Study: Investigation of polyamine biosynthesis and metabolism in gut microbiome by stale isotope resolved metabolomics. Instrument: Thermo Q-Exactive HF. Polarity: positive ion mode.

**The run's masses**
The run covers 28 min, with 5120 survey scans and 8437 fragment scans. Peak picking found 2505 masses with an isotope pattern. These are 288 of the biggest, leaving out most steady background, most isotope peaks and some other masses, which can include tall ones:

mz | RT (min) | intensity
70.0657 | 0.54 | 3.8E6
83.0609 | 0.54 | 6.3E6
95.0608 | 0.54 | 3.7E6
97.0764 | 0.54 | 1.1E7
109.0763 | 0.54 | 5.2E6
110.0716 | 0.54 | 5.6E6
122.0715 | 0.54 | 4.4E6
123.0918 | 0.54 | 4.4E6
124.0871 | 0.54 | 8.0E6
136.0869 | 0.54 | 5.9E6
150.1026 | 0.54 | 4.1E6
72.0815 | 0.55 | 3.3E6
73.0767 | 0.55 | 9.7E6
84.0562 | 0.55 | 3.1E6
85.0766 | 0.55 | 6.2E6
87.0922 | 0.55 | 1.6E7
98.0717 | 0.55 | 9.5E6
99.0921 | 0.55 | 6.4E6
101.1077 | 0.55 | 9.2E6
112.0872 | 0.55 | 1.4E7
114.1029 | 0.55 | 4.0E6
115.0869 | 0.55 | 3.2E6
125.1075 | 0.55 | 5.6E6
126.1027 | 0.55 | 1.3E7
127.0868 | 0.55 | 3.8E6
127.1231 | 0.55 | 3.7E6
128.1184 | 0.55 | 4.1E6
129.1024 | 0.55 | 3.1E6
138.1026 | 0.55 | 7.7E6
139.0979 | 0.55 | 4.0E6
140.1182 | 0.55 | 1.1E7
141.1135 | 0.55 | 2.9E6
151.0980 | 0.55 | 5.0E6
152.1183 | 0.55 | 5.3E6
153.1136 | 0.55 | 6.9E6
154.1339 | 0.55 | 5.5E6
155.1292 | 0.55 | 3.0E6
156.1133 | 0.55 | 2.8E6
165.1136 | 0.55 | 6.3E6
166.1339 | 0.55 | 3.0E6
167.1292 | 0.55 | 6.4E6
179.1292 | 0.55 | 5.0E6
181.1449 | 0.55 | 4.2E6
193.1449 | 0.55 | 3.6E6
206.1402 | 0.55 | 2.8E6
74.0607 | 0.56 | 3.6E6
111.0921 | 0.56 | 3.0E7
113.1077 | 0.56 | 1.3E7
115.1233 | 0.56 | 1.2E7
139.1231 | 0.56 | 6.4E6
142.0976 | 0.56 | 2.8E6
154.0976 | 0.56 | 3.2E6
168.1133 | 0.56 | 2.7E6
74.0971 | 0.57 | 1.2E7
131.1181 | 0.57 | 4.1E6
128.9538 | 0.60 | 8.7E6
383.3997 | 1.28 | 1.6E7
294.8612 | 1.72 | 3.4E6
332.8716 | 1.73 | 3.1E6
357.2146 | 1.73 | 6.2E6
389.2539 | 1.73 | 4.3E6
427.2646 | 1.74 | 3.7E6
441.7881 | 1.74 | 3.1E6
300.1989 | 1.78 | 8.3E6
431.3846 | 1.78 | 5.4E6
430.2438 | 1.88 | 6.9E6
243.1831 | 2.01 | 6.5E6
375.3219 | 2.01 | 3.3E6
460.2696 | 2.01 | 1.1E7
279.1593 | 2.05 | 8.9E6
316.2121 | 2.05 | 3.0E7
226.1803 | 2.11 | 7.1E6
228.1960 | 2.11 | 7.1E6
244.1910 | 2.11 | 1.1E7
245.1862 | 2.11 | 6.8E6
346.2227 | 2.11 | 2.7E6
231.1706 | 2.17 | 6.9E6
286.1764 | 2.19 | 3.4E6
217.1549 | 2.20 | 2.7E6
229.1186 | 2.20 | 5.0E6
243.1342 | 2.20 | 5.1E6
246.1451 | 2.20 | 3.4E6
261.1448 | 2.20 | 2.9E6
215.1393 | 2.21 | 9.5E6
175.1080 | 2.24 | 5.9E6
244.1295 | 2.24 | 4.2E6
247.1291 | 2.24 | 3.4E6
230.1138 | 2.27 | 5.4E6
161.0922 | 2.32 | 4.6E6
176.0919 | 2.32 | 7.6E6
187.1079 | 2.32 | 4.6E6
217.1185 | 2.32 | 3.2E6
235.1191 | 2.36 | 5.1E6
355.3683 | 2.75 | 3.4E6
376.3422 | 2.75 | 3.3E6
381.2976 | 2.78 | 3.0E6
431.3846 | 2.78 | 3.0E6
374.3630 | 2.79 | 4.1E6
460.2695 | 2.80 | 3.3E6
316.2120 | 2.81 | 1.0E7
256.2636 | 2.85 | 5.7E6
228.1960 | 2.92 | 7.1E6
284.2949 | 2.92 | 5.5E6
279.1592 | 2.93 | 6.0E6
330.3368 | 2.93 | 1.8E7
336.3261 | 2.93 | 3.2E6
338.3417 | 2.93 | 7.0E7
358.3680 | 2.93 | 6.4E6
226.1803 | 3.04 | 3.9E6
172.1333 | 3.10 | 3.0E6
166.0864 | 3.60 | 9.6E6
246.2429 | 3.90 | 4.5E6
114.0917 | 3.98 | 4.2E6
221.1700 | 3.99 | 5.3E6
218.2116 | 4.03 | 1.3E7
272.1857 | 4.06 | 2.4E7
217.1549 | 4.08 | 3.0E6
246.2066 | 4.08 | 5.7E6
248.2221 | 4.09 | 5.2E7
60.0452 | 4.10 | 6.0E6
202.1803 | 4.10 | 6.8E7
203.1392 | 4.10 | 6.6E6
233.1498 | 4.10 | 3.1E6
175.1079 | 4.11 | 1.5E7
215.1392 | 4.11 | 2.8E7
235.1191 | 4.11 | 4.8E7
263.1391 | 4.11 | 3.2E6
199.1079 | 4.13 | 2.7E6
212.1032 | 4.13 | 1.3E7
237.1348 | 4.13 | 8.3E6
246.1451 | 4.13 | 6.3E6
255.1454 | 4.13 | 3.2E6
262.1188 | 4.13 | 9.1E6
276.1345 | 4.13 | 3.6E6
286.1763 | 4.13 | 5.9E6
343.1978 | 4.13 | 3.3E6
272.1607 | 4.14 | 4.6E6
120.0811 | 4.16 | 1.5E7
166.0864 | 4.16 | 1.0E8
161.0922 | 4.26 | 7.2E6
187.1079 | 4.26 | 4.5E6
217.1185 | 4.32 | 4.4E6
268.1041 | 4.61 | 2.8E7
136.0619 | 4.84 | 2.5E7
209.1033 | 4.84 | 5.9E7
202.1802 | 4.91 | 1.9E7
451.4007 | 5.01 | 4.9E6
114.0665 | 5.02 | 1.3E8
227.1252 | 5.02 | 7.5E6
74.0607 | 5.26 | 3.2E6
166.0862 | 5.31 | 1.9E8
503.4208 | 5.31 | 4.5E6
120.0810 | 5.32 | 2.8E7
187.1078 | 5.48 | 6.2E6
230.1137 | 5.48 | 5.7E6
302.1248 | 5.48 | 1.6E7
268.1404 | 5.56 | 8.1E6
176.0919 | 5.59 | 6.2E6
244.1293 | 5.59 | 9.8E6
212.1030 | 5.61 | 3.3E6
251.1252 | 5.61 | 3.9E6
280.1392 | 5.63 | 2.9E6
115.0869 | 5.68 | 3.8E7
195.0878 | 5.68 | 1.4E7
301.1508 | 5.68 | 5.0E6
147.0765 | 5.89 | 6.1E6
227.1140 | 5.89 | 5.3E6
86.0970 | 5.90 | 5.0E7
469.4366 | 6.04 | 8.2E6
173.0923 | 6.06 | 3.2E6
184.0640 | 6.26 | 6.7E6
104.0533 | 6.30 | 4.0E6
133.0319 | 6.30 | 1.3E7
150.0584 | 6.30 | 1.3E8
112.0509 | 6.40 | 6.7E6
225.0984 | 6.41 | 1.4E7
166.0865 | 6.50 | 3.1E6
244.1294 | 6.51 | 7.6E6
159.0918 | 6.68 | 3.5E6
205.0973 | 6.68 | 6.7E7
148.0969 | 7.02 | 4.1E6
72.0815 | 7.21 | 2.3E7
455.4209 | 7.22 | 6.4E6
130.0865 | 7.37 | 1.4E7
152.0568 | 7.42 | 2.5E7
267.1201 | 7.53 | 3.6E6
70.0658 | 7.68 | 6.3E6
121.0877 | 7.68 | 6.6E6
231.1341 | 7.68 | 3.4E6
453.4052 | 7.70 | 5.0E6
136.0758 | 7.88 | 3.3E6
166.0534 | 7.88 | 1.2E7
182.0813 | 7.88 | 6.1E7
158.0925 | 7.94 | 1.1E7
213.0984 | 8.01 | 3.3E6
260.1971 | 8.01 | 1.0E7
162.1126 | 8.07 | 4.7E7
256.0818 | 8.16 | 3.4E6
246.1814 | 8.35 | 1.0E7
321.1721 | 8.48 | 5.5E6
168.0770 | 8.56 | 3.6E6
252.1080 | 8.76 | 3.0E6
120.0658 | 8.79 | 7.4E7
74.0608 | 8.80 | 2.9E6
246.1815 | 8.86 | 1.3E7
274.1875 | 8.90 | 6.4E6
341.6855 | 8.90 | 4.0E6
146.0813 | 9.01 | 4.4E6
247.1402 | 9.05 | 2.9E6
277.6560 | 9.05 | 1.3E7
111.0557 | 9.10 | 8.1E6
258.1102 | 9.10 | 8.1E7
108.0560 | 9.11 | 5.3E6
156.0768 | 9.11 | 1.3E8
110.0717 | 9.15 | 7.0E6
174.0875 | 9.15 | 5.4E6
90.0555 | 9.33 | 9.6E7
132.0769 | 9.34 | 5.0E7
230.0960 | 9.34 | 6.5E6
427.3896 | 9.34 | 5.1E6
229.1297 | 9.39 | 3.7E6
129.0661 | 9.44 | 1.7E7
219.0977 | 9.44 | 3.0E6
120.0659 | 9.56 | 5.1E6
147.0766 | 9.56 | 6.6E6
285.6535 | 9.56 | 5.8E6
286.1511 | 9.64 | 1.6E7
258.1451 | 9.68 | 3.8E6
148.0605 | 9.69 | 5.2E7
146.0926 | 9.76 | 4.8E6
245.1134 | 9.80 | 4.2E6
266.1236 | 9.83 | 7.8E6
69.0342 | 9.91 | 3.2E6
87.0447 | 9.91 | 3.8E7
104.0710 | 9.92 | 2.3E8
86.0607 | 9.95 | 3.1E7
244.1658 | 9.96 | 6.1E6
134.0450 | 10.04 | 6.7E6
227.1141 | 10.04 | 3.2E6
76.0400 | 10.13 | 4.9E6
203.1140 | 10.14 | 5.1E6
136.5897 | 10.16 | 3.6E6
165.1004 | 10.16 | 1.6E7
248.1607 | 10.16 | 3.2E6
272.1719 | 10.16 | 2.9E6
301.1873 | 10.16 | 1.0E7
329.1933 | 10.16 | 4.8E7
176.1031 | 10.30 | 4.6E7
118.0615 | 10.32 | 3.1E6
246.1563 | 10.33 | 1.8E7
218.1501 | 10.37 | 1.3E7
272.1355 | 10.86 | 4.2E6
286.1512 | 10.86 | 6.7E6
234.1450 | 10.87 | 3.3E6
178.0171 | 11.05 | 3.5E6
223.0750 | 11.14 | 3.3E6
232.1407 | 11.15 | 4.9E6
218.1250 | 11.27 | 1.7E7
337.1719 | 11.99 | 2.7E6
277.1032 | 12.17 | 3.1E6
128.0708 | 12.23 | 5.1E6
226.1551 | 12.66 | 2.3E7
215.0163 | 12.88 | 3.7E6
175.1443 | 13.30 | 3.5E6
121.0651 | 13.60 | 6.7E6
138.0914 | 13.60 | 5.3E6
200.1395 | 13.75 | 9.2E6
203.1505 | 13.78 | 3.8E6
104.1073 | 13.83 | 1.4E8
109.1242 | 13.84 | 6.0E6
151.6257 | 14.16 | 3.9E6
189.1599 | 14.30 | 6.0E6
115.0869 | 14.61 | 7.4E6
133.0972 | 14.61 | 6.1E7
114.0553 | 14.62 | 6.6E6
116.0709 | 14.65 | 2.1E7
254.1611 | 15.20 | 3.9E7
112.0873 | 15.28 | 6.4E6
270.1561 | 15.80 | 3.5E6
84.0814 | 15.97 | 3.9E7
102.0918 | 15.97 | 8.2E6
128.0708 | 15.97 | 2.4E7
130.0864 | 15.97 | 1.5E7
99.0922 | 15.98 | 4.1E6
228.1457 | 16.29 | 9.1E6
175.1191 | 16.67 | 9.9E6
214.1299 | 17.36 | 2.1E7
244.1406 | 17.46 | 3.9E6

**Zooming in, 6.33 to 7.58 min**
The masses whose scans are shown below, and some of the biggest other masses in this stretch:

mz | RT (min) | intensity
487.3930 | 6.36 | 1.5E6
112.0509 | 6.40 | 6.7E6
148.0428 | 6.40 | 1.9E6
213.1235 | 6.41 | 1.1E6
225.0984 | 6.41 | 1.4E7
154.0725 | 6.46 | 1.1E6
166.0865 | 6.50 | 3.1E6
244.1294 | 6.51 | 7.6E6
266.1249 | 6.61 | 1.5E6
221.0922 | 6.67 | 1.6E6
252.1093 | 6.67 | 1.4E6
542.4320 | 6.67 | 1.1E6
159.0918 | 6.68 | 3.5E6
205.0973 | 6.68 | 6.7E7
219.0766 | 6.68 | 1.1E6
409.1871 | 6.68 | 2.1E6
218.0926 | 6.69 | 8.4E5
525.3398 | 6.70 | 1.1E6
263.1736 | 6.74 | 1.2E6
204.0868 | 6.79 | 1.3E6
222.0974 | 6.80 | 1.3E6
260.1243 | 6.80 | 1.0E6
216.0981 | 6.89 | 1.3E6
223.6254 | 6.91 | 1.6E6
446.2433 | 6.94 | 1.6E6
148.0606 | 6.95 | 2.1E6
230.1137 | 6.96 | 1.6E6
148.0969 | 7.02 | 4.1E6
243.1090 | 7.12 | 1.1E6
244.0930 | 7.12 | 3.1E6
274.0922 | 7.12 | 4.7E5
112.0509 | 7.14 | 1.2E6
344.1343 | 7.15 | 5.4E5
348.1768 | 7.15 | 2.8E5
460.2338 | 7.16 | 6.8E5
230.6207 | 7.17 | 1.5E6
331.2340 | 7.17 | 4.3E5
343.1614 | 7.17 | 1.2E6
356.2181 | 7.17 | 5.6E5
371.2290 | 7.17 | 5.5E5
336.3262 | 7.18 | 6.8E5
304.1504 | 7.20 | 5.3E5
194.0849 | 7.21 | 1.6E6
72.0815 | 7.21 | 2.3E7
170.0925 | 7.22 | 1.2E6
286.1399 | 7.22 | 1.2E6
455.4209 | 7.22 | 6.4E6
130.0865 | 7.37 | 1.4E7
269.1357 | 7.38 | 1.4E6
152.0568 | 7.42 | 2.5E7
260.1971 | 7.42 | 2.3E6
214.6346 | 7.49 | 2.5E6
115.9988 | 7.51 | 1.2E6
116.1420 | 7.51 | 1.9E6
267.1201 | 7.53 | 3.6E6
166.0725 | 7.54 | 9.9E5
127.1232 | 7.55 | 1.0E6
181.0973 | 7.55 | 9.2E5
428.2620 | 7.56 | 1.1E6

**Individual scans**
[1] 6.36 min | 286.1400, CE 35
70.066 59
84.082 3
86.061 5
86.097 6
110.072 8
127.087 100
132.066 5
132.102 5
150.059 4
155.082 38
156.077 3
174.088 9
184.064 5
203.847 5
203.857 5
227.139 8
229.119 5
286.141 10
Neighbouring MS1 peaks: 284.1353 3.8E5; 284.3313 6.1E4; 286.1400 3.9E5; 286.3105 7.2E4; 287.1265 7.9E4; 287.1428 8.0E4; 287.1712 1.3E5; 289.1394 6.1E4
[M+H]+ of C12H19N3O5; a weak lead is Glycyl-prolyl-hydroxyproline, NCC(=O)N1CCCC1C(=O)N1CC(O)CC1C(=O)O or something close to it. Likely class: Carboxylic acids and derivatives.
Peaks:
  70.066: C4H8N+
  86.061: C4H8NO+
  86.097: C5H12N+
  110.072: C5H8N3+
  127.087: C6H11N2O+
  132.066: C5H10NO3+
  132.102: C6H14NO2+
  155.082: C7H11N2O2+
  174.088: C6H12N3O3+
  227.139: C11H19N2O3+ (CHNO2 lost)
  229.119: C10H17N2O4+ (C2H3NO lost)
  286.141: C12H20N3O5+ (precursor)

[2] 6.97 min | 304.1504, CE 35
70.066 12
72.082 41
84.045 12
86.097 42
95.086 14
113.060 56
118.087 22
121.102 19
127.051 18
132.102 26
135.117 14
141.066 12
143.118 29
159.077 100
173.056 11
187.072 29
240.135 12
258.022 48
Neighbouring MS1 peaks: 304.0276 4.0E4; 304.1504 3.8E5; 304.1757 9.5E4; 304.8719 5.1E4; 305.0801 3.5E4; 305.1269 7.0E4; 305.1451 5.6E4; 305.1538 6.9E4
Ion C12H22N3O6+, likely [M+H]+ of C12H21N3O6; structure open.
Peaks:
  70.066: C4H8N+
  72.082: C4H10N+
  84.045: C4H6NO+
  86.097: C5H12N+
  95.086: C7H11+
  113.060: C6H9O2+
  118.087: C5H12NO2+
  121.102: C9H13+
  127.051: C5H7N2O2+
  132.102: C6H14NO2+
  135.117: C10H15+
  141.066: C6H9N2O2+
  143.118: C7H15N2O+
  159.077: C6H11N2O3+
  173.056: C6H9N2O4+
  187.072: C7H11N2O4+
  240.135: C11H18N3O3+ (CH2O2 + H2O lost)

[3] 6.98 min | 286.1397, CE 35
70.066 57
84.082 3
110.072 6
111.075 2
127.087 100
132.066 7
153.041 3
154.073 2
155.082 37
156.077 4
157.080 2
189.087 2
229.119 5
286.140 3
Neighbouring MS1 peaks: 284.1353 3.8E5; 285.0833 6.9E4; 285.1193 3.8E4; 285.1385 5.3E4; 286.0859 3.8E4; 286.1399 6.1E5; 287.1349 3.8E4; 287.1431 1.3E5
[M+H]+ of C12H19N3O5; a weak lead is Glycyl-prolyl-hydroxyproline, NCC(=O)N1CCCC1C(=O)N1CC(O)CC1C(=O)O or something close to it. Likely class: Carboxylic acids and derivatives.
Peaks:
  70.066: C4H8N+
  110.072: C5H8N3+
  127.087: C6H11N2O+
  132.066: C5H10NO3+
  155.082: C7H11N2O2+
  229.119: C10H17N2O4+ (C2H3NO lost)
  286.140: C12H20N3O5+ (precursor)

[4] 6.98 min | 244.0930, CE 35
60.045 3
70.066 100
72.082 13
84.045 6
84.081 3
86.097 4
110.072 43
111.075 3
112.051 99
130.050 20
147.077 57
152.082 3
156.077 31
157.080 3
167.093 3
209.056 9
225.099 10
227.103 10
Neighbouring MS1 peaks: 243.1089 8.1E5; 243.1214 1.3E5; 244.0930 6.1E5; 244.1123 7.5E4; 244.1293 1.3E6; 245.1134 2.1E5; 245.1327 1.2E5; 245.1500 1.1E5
Best ion formula, uncertain: C9H14N3O5+. May be an in-source fragment. The spectrum may be mixed.
Peaks:
  70.066: C4H8N+
  72.082: C4H10N+
  84.045: C4H6NO+
  110.072: C5H8N3+
  112.051: C4H6N3O+
  130.050: C5H8NO3+
  147.077: C5H11N2O3+ (C4H3NO2 lost)
  156.077: C6H10N3O2+ (C3H4O3 lost)
  209.056: C9H9N2O4+ (H2O + NH3 lost)

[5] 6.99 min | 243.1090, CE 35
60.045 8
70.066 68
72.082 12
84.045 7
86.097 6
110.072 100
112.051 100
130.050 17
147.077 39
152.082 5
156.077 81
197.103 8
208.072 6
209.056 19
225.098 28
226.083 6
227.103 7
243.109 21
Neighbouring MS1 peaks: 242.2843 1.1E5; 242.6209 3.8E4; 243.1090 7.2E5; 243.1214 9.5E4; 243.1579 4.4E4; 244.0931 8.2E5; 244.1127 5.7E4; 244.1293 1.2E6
Ion formula C9H15N4O4+; adduct and structure open. Likely class: Carboxylic acids and derivatives.
Peaks:
  60.045: C2H6NO+
  70.066: C4H8N+
  72.082: C4H10N+
  84.045: C4H6NO+
  86.097: C5H12N+
  110.072: C5H8N3+
  112.051: C4H6N3O+
  130.050: C5H8NO3+
  147.077: C5H11N2O3+ (C4H4N2O lost)
  152.082: C7H10N3O+ (C2H5NO3 lost)
  156.077: C6H10N3O2+ (C3H5NO2 lost)
  208.072: C9H10N3O3+ (H2O + NH3 lost)
  225.098: C9H13N4O3+ (H2O lost)
  226.083: C9H12N3O4+ (NH3 lost)
  243.109: C9H15N4O4+ (precursor)

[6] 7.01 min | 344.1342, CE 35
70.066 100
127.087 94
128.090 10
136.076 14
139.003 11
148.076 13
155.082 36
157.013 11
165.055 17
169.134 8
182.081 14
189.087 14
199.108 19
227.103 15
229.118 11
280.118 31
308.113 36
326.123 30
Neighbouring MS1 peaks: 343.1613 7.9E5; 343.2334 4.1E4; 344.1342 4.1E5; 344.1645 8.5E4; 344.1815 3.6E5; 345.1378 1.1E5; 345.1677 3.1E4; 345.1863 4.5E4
[M+H]+ of C15H21NO8; a weak lead is N-Fructosyl tyrosine, O=C(O)C(Cc1ccc(O)cc1)NCC1(O)OC(CO)C(O)C1O or something close to it. The spectrum may be mixed.
Peaks:
  70.066: C4H8N+
  136.076: C8H10NO+
  148.076: C9H10NO+
  157.013: C6H5O5+
  165.055: C9H9O3+
  182.081: C9H12NO3+
  280.118: C14H18NO5+ (CH2O2 + H2O lost)
  308.113: C15H18NO6+ (2 H2O lost)
Possible structures for C15H21NO8 [M+H]+ (probability):
  N-Fructosyl tyrosine, O=C(O)C(Cc1ccc(O)cc1)NCC1(O)OC(CO)C(O)C1O 0.09
  N-(1-deoxy-fructopyranos-1-yl)-tyrosine betaine, O=C(O)C(Cc1ccc(O)cc1)NCC1(O)OCC(O)C(O)C1O 0.04
  not listed 0.87

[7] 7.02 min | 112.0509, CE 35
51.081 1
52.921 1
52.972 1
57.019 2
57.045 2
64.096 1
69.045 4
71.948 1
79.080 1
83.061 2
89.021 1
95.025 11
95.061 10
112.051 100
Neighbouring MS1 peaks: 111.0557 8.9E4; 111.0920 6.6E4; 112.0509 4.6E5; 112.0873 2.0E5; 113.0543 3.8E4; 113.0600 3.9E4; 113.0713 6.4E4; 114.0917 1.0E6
Appears at about the same time as scan 5, which has this ion among its fragments, so it may be a piece formed before the scan. Without that clue: [M+H]+ of C4H5N3O; best candidate, uncertain: Cytosine, N=c1ccnc(O)[nH]1.

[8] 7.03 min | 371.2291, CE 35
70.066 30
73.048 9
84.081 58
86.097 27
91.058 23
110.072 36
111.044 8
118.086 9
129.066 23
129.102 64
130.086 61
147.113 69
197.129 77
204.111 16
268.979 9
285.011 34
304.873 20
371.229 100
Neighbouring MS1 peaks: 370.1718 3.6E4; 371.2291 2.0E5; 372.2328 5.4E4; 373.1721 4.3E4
Ion C17H31N4O5+, likely [M+H]+ of C17H30N4O5; structure open. Likely class: Polypeptides.
Peaks:
  70.066: C4H8N+
  84.081: C5H10N+
  86.097: C5H12N+
  110.072: C5H8N3+
  111.044: C6H7O2+
  118.086: C5H12NO2+
  129.066: C5H9N2O2+
  129.102: C6H13N2O+
  130.086: C6H12NO2+
  147.113: C6H15N2O2+
  197.129: C10H17N2O2+
  371.229: C17H31N4O5+ (precursor)
Possible structures for C17H30N4O5 [M+H]+ (probability):
  Pyroglutamylisoleucyllysine, CCC(C)C(NC(=O)C1CCC(=O)N1)C(=O)NC(CCCCN)C(=O)O 0.16
  PyroGlu-Leu-Lys, CC(C)CC(NC(=O)C1CCC(=O)N1)C(=O)NC(CCCCN)C(=O)O 0.04
  not listed 0.80

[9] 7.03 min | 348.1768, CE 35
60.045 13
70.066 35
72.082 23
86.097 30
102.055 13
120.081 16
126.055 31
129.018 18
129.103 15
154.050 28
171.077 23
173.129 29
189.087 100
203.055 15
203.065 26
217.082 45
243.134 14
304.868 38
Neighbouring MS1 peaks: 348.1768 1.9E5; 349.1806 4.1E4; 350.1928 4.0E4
Best ion formula, uncertain: C14H26N3O7+.
Peaks:
  60.045: C2H6NO+
  70.066: C4H8N+
  72.082: C4H10N+
  86.097: C5H12N+
  102.055: C4H8NO2+
  120.081: C8H10N+
  126.055: C6H8NO2+
  129.018: C5H5O4+
  129.103: C6H13N2O+
  154.050: C7H8NO3+
  171.077: C7H11N2O3+
  173.129: C8H17N2O2+
  189.087: C7H13N2O4+
  203.055: C6H9N3O5+•
Possible structures for C14H25N3O7 [M+H]+ (probability):
  Ser-Glu-Ile, CCC(C)C(NC(=O)C(CCC(=O)O)NC(=O)C(N)CO)C(=O)O 0.14
  Ser-Glu-Leu, CC(C)CC(NC(=O)C(CCC(=O)O)NC(=O)C(N)CO)C(=O)O 0.11
  Ile-Glu-Ser, CCC(C)C(N)C(=O)NC(CCC(=O)O)C(=O)NC(CO)C(=O)O 0.07
  not listed 0.68

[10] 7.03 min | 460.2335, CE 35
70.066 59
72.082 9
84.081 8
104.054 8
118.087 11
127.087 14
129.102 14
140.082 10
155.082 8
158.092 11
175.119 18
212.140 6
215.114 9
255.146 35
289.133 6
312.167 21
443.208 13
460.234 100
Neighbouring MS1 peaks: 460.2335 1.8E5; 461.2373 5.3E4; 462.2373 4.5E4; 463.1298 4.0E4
Ion C18H34N7O5S+, likely [M+H]+ of C18H33N7O5S; structure open.
Peaks:
  70.066: C4H8N+
  72.082: C4H10N+
  84.081: C5H10N+
  104.054: C4H10NS+
  118.087: C5H12NO2+
  127.087: C6H11N2O+
  129.102: C6H13N2O+
  140.082: C6H10N3O+
  155.082: C7H11N2O2+
  158.092: C6H12N3O2+
  175.119: C6H15N4O2+
  212.140: C10H18N3O2+
  215.114: C8H15N4O3+
  255.146: C11H19N4O3+
  312.167: C13H22N5O4+
  443.208: C18H31N6O5S+ (NH3 lost)
  460.234: C18H34N7O5S+ (precursor)
Possible structures for C18H33N7O5S [M+H]+ (probability):
  CSCCC(N)C(=O)NCC(=O)N1CCCC1C(=O)NC(CCCNC(=N)N)C(=O)O (in silico) 0.14
  CSCCC(NC(=O)CN)C(=O)N1CCCC1C(=O)NC(CCCN=C(N)N)C(=O)O 0.03
  not listed 0.83

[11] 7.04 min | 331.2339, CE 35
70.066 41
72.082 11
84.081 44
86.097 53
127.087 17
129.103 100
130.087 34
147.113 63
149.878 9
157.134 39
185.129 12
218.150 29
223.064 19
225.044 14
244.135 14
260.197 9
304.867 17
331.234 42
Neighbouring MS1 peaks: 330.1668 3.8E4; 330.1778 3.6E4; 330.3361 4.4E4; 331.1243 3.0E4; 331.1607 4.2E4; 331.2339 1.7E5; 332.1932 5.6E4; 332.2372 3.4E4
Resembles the [M+H]+ spectrum of isoleucylisoleucyllysine (CCC(C)C(N)C(=O)NC(C(=O)NC(CCCCN)C(=O)O)C(C)CC, m/z 373.2809); the precursor differs by -C3H6. Likely C15H30N4O4, observed as [M+H]+. The scaffold is a hypothesis.
Peaks:
  70.066: C4H8N+
  72.082: C4H10N+
  84.081: C5H10N+
  86.097: C5H12N+
  129.103: C6H13N2O+
  130.087: C6H12NO2+
  147.113: C6H15N2O2+
  157.134: C8H17N2O+
  185.129: C9H17N2O2+
  218.150: C9H20N3O3+
  260.197: C12H26N3O3+ (C3H5NO lost)
  331.234: C15H31N4O4+ (precursor)

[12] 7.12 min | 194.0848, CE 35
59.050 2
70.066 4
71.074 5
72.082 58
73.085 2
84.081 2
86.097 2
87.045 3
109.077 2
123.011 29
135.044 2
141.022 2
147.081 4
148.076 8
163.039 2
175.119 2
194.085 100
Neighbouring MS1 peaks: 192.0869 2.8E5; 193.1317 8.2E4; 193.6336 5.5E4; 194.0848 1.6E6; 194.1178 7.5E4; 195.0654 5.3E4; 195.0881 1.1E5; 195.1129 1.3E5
Ion C7H16NO3S+, likely [M+H-H2O]+ of C7H17NO4S; structure open. This scan alone may not settle the call.
Peaks:
  70.066: C4H8N+
  72.082: C4H10N+
  87.045: C4H7O2+
  123.011: C3H7O3S+ (C4H9N lost)
  194.085: C7H16NO3S+ (precursor)
Possible structures for C7H17NO4S [M+H-H2O]+ (probability):
  3-[2-hydroxypropyl(methyl)amino]propane-1-sulfonic acid, CC(O)CN(C)CCCS(=O)(=O)O 0.32
  not listed 0.68

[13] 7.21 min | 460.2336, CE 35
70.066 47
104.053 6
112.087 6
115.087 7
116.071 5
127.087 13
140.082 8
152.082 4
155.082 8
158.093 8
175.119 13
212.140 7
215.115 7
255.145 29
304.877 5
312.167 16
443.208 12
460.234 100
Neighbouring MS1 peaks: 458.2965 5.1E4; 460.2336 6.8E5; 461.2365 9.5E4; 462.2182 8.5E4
Ion C18H34N7O5S+, likely [M+H]+ of C18H33N7O5S; structure open.
Peaks:
  70.066: C4H8N+
  104.053: C4H10NS+
  112.087: C5H10N3+
  115.087: C5H11N2O+
  116.071: C5H10NO2+
  127.087: C6H11N2O+
  140.082: C6H10N3O+
  152.082: C7H10N3O+
  155.082: C7H11N2O2+
  158.093: C6H12N3O2+
  175.119: C6H15N4O2+
  212.140: C10H18N3O2+
  215.115: C8H15N4O3+
  255.145: C11H19N4O3+
  443.208: C18H31N6O5S+ (NH3 lost)
  460.234: C18H34N7O5S+ (precursor)
Possible structures for C18H33N7O5S [M+H]+ (probability):
  CSCCC(N)C(=O)NCC(=O)N1CCCC1C(=O)NC(CCCNC(=N)N)C(=O)O (in silico) 0.14
  CSCCC(NC(=O)CN)C(=O)N1CCCC1C(=O)NC(CCCN=C(N)N)C(=O)O 0.03
  not listed 0.83

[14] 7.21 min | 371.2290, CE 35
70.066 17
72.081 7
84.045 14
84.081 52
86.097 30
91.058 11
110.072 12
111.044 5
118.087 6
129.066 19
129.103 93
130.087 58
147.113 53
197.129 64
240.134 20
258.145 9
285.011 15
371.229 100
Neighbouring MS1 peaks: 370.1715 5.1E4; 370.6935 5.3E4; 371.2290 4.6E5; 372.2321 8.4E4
Ion C17H31N4O5+, likely [M+H]+ of C17H30N4O5; structure open.
Peaks:
  70.066: C4H8N+
  72.081: C4H10N+
  84.045: C4H6NO+
  84.081: C5H10N+
  86.097: C5H12N+
  110.072: C5H8N3+
  111.044: C6H7O2+
  118.087: C5H12NO2+
  129.066: C5H9N2O2+
  129.103: C6H13N2O+
  130.087: C6H12NO2+
  147.113: C6H15N2O2+
  197.129: C10H17N2O2+
  371.229: C17H31N4O5+ (precursor)
Possible structures for C17H30N4O5 [M+H]+ (probability):
  Pyroglutamylisoleucyllysine, CCC(C)C(NC(=O)C1CCC(=O)N1)C(=O)NC(CCCCN)C(=O)O 0.16
  PyroGlu-Leu-Lys, CC(C)CC(NC(=O)C1CCC(=O)N1)C(=O)NC(CCCCN)C(=O)O 0.04
  not listed 0.80

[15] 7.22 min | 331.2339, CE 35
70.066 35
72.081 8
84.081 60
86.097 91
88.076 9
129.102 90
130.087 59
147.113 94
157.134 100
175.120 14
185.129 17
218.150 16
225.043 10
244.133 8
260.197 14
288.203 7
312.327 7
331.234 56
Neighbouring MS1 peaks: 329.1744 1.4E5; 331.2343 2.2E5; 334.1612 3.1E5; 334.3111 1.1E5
[M+H]+ of C15H30N4O4; a weak lead is alanylisoleucyllysine, CCC(C)C(NC(=O)C(C)N)C(=O)NC(CCCCN)C(=O)O or something close to it. Likely class: Polypeptides.
Peaks:
  70.066: C4H8N+
  72.081: C4H10N+
  84.081: C5H10N+
  86.097: C5H12N+
  88.076: C4H10NO+
  129.102: C6H13N2O+
  130.087: C6H12NO2+
  147.113: C6H15N2O2+
  157.134: C8H17N2O+
  175.120: C6H15N4O2+
  185.129: C9H17N2O2+
  218.150: C9H20N3O3+
  260.197: C12H26N3O3+ (C3H5NO lost)
  331.234: C15H31N4O4+ (precursor)
Possible structures for C15H30N4O4 [M+H]+ (probability):
  alanylisoleucyllysine, CCC(C)C(NC(=O)C(C)N)C(=O)NC(CCCCN)C(=O)O 0.08
  alanylleucyllysine, CC(C)CC(NC(=O)C(C)N)C(=O)NC(CCCCN)C(=O)O 0.06
  not listed 0.86

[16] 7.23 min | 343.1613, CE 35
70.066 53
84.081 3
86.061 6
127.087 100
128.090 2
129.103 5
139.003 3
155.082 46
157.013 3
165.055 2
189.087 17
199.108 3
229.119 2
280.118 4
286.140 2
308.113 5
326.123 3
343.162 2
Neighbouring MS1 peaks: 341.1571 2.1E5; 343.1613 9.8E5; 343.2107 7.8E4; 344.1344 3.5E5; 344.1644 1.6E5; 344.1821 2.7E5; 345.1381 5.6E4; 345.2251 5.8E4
Ion C14H23N4O6+, likely [M+H]+ of C14H22N4O6; structure open. Likely class: Carboxylic acids and derivatives.
Peaks:
  70.066: C4H8N+
  86.061: C4H8NO+
  127.087: C6H11N2O+
  129.103: C6H13N2O+
  155.082: C7H11N2O2+
  189.087: C7H13N2O4+
  343.162: C14H23N4O6+ (precursor)
Possible structures for C14H22N4O6 [M+H]+ (probability):
  NCC(=O)N1CCCC1C(=O)N1CC(O)CC1C(=O)NCC(=O)O (in silico) 0.20
  not listed 0.80

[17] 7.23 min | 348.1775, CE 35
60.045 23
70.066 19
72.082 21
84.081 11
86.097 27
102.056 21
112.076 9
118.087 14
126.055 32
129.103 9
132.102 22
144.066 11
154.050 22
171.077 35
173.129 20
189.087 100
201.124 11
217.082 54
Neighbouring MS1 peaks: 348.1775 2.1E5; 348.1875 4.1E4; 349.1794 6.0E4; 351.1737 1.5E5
Ion C14H26N3O7+, likely [M+H]+ of C14H25N3O7; structure open.
Peaks:
  60.045: C2H6NO+
  70.066: C4H8N+
  72.082: C4H10N+
  84.081: C5H10N+
  86.097: C5H12N+
  102.056: C4H8NO2+
  112.076: C6H10NO+
  118.087: C5H12NO2+
  126.055: C6H8NO2+
  129.103: C6H13N2O+
  132.102: C6H14NO2+
  144.066: C6H10NO3+
  154.050: C7H8NO3+
  171.077: C7H11N2O3+
  173.129: C8H17N2O2+
  189.087: C7H13N2O4+
  201.124: C9H17N2O3+
  217.082: C8H13N2O5+
Possible structures for C14H25N3O7 [M+H]+ (probability):
  Ser-Glu-Leu, CC(C)CC(NC(=O)C(CCC(=O)O)NC(=O)C(N)CO)C(=O)O 0.24
  Ser-Glu-Ile, CCC(C)C(NC(=O)C(CCC(=O)O)NC(=O)C(N)CO)C(=O)O 0.07
  not listed 0.69

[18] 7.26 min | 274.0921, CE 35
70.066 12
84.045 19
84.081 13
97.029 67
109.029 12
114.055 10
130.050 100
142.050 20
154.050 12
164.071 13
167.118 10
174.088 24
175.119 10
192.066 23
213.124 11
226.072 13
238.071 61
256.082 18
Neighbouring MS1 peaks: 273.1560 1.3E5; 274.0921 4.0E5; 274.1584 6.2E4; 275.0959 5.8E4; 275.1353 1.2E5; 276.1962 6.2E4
Ion formula C11H16NO7+; adduct and structure open. Likely class: Carboxylic acids and derivatives.
Peaks:
  70.066: C4H8N+
  84.045: C4H6NO+
  84.081: C5H10N+
  97.029: C5H5O2+
  109.029: C6H5O2+
  114.055: C5H8NO2+
  130.050: C5H8NO3+
  142.050: C6H8NO3+
  154.050: C7H8NO3+
  164.071: C9H10NO2+
  192.066: C10H10NO3+
  226.072: C10H12NO5+ (CH4O2 lost)
  238.071: C11H12NO5+ (2 H2O lost)
  256.082: C11H14NO6+ (H2O lost)
Possible structures for C11H17NO8 [M+H-H2O]+ (probability):
  N-Fructosyl pyroglutamate, O=C(O)C1CCC(=O)N1CC1(O)OC(CO)C(O)C1O 0.12
  O=C(O)C1CCC(=O)N1CC1(O)OCC(O)C(O)C1O 0.07
  O=C(CN1C(=O)CCC1C(=O)O)C(O)C(O)C(O)CO 0.04
  not listed 0.77

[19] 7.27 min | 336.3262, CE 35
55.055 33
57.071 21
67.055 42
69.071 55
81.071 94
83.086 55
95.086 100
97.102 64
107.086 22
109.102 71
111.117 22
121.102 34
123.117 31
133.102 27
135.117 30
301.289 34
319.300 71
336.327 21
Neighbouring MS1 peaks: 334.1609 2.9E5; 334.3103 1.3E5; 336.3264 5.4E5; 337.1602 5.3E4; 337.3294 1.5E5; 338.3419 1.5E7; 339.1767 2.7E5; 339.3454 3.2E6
Tentatively the lipid FA 22:2 amide (C22H41NO, [M+H]+).
Peaks:
  55.055: C4H7+
  57.071: C4H9+
  67.055: C5H7+
  69.071: C5H9+
  81.071: C6H9+
  83.086: C6H11+
  95.086: C7H11+
  97.102: C7H13+
  107.086: C8H11+
  109.102: C8H13+
  111.117: C8H15+
  121.102: C9H13+
  123.117: C9H15+
  133.102: C10H13+
  135.117: C10H15+
  301.289: C22H37+ (H2O + NH3 lost)
  319.300: C22H39O+ (NH3 lost)
  336.327: C22H42NO+ (precursor)

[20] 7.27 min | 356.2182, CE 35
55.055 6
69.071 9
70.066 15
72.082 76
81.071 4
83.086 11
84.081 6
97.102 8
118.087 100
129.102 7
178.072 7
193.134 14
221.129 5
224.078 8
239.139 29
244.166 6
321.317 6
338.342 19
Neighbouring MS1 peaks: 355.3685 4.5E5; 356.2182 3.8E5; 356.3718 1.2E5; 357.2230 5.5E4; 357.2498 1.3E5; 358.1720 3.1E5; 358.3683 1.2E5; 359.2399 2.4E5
Best ion formula, uncertain: C17H30N3O5+. The call may need more than this one scan.
Peaks:
  55.055: C4H7+
  69.071: C5H9+
  70.066: C4H8N+
  72.082: C4H10N+
  81.071: C6H9+
  83.086: C6H11+
  84.081: C5H10N+
  97.102: C7H13+
  118.087: C5H12NO2+
  129.102: C6H13N2O+
  178.072: C6H12NO5+
  193.134: C11H17N2O+
  221.129: C12H17N2O2+
  239.139: C12H19N2O3+
  244.166: C11H22N3O3+

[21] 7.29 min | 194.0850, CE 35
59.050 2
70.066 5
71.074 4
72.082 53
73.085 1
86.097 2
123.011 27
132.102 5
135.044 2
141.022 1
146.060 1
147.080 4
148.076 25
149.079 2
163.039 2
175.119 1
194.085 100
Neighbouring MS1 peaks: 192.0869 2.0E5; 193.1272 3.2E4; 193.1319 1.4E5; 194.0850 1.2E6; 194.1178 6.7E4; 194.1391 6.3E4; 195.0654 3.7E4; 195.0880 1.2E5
Ion C7H16NO3S+, likely [M+H-H2O]+ of C7H17NO4S; structure open. This scan alone may not settle the call.
Peaks:
  70.066: C4H8N+
  72.082: C4H10N+
  86.097: C5H12N+
  123.011: C3H7O3S+ (C4H9N lost)
  132.102: C6H14NO2+ (CH2OS lost)
  194.085: C7H16NO3S+ (precursor)
Possible structures for C7H17NO4S [M+H-H2O]+ (probability):
  3-[2-hydroxypropyl(methyl)amino]propane-1-sulfonic acid, CC(O)CN(C)CCCS(=O)(=O)O 0.32
  not listed 0.68

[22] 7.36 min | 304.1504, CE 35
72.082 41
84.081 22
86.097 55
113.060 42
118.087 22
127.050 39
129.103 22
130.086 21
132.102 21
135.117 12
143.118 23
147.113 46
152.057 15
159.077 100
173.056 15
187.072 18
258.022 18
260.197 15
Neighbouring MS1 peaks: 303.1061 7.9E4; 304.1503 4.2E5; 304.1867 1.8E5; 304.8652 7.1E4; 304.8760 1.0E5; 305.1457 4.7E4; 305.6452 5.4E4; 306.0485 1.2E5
Ion C12H22N3O6+, likely [M+H]+ of C12H21N3O6; structure open.
Peaks:
  72.082: C4H10N+
  84.081: C5H10N+
  86.097: C5H12N+
  113.060: C6H9O2+
  118.087: C5H12NO2+
  127.050: C5H7N2O2+
  129.103: C6H13N2O+
  130.086: C6H12NO2+
  132.102: C6H14NO2+
  135.117: C10H15+
  143.118: C7H15N2O+
  147.113: C6H15N2O2+
  152.057: C4H10NO5+
  159.077: C6H11N2O3+
  173.056: C6H9N2O4+
  187.072: C7H11N2O4+

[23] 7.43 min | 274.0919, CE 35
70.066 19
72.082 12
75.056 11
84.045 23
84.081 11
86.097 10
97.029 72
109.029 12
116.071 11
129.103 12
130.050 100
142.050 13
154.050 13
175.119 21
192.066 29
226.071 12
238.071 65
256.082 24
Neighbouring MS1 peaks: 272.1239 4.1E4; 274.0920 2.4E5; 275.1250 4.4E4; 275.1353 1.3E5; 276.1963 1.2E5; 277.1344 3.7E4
Ion formula C11H16NO7+; adduct and structure open. Likely class: Carboxylic acids and derivatives.
Peaks:
  70.066: C4H8N+
  72.082: C4H10N+
  84.045: C4H6NO+
  84.081: C5H10N+
  86.097: C5H12N+
  97.029: C5H5O2+
  109.029: C6H5O2+
  116.071: C5H10NO2+
  130.050: C5H8NO3+
  142.050: C6H8NO3+
  154.050: C7H8NO3+
  192.066: C10H10NO3+
  226.071: C10H12NO5+ (CH4O2 lost)
  238.071: C11H12NO5+ (2 H2O lost)
  256.082: C11H14NO6+ (H2O lost)
Possible structures for C11H17NO8 [M+H-H2O]+ (probability):
  N-Fructosyl pyroglutamate, O=C(O)C1CCC(=O)N1CC1(O)OC(CO)C(O)C1O 0.12
  O=C(O)C1CCC(=O)N1CC1(O)OCC(O)C(O)C1O 0.07
  O=C(CN1C(=O)CCC1C(=O)O)C(O)C(O)C(O)CO 0.04
  not listed 0.77

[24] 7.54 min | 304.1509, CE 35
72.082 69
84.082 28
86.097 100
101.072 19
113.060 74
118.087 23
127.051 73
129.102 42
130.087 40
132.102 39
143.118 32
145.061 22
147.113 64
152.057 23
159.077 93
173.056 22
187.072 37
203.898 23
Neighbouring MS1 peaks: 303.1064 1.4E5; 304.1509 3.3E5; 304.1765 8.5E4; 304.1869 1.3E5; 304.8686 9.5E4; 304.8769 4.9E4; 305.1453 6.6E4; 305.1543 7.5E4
Ion C12H22N3O6+, likely [M+H]+ of C12H21N3O6; structure open.
Peaks:
  72.082: C4H10N+
  84.082: C5H10N+
  86.097: C5H12N+
  101.072: C4H9N2O+
  113.060: C6H9O2+
  118.087: C5H12NO2+
  127.051: C5H7N2O2+
  129.102: C6H13N2O+
  130.087: C6H12NO2+
  132.102: C6H14NO2+
  143.118: C7H15N2O+
  145.061: C5H9N2O3+
  147.113: C6H15N2O2+
  159.077: C6H11N2O3+
  173.056: C6H9N2O4+
  187.072: C7H11N2O4+

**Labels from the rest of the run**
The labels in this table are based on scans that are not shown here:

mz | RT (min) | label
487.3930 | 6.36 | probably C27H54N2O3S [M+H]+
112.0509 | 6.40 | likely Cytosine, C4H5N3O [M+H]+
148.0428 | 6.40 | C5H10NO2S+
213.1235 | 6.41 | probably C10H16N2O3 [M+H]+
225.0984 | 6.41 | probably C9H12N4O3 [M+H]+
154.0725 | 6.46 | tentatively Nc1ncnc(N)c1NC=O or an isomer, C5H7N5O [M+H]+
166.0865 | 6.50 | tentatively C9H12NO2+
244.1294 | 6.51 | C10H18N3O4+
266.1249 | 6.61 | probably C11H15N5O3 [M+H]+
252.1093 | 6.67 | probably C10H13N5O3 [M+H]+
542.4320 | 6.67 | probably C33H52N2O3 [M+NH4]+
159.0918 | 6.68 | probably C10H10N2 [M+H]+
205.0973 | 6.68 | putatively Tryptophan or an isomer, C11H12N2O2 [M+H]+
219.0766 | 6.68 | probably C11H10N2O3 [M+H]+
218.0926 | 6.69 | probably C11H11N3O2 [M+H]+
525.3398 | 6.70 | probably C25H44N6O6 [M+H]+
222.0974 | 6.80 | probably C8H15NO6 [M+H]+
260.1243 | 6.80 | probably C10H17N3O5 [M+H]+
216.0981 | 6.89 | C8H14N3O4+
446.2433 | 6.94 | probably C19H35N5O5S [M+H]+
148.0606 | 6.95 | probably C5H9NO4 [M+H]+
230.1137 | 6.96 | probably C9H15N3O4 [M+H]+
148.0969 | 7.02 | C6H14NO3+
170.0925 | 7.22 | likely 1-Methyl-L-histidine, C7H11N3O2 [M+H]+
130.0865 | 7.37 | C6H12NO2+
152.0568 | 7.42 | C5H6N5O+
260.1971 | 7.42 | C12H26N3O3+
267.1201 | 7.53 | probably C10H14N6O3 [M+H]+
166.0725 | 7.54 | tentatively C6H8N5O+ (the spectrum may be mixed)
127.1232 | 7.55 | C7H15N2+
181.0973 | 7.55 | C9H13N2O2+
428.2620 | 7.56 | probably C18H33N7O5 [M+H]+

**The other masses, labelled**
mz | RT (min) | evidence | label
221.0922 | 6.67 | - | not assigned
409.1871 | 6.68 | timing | probably [2M+H]+ of the molecule that gives 205.0973 (putatively Tryptophan or an isomer)
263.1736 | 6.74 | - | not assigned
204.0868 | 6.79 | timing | probably [M+H-H2O]+ of the molecule that gives 222.0974 (C8H15NO6)
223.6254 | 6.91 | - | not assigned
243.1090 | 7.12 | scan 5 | C9H15N4O4+
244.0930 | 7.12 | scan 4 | tentatively C9H14N3O5+ (the spectrum may be mixed)
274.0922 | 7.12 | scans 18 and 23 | C11H16NO7+
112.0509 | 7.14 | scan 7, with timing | tentatively Cytosine, C4H5N3O [M+H]+, though it may just be an in-source fragment of the molecule that gives 243.1090 (C9H15N4O4+)
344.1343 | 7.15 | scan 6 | tentatively N-Fructosyl tyrosine or an isomer, C15H21NO8 [M+H]+ (the spectrum may be mixed)
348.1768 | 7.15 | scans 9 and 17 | probably C14H25N3O7 [M+H]+
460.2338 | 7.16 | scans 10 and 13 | probably C18H33N7O5S [M+H]+
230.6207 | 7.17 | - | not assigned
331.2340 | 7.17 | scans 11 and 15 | tentatively alanylisoleucyllysine or an isomer, C15H30N4O4 [M+H]+
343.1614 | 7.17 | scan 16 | probably C14H22N4O6 [M+H]+
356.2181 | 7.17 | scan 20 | tentatively C17H30N3O5+
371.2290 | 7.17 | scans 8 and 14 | probably C17H30N4O5 [M+H]+
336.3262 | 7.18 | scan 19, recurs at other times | tentatively FA 22:2 amide, C22H41NO [M+H]+, usually a lab contaminant (perhaps background, or a peak's tail)
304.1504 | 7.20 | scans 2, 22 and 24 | probably C12H21N3O6 [M+H]+
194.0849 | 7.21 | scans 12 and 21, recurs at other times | probably C7H17NO4S [M+H-H2O]+ (perhaps background, or a peak's tail)
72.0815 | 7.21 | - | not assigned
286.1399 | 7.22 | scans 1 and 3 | tentatively Glycyl-prolyl-hydroxyproline or an isomer, C12H19N3O5 [M+H]+
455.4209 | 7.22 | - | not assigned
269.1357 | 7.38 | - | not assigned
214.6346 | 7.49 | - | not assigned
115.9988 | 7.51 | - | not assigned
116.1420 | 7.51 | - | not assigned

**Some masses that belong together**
- At 6.68 min, 2 masses probably come from one molecule, putatively Tryptophan or an isomer (C11H12N2O2): 205.0973 [M+H]+ and 409.1871 [2M+H]+.
- At 6.80 min, 2 masses probably come from one molecule, C8H15NO6: 222.0974 [M+H]+ and 204.0868 [M+H-H2O]+.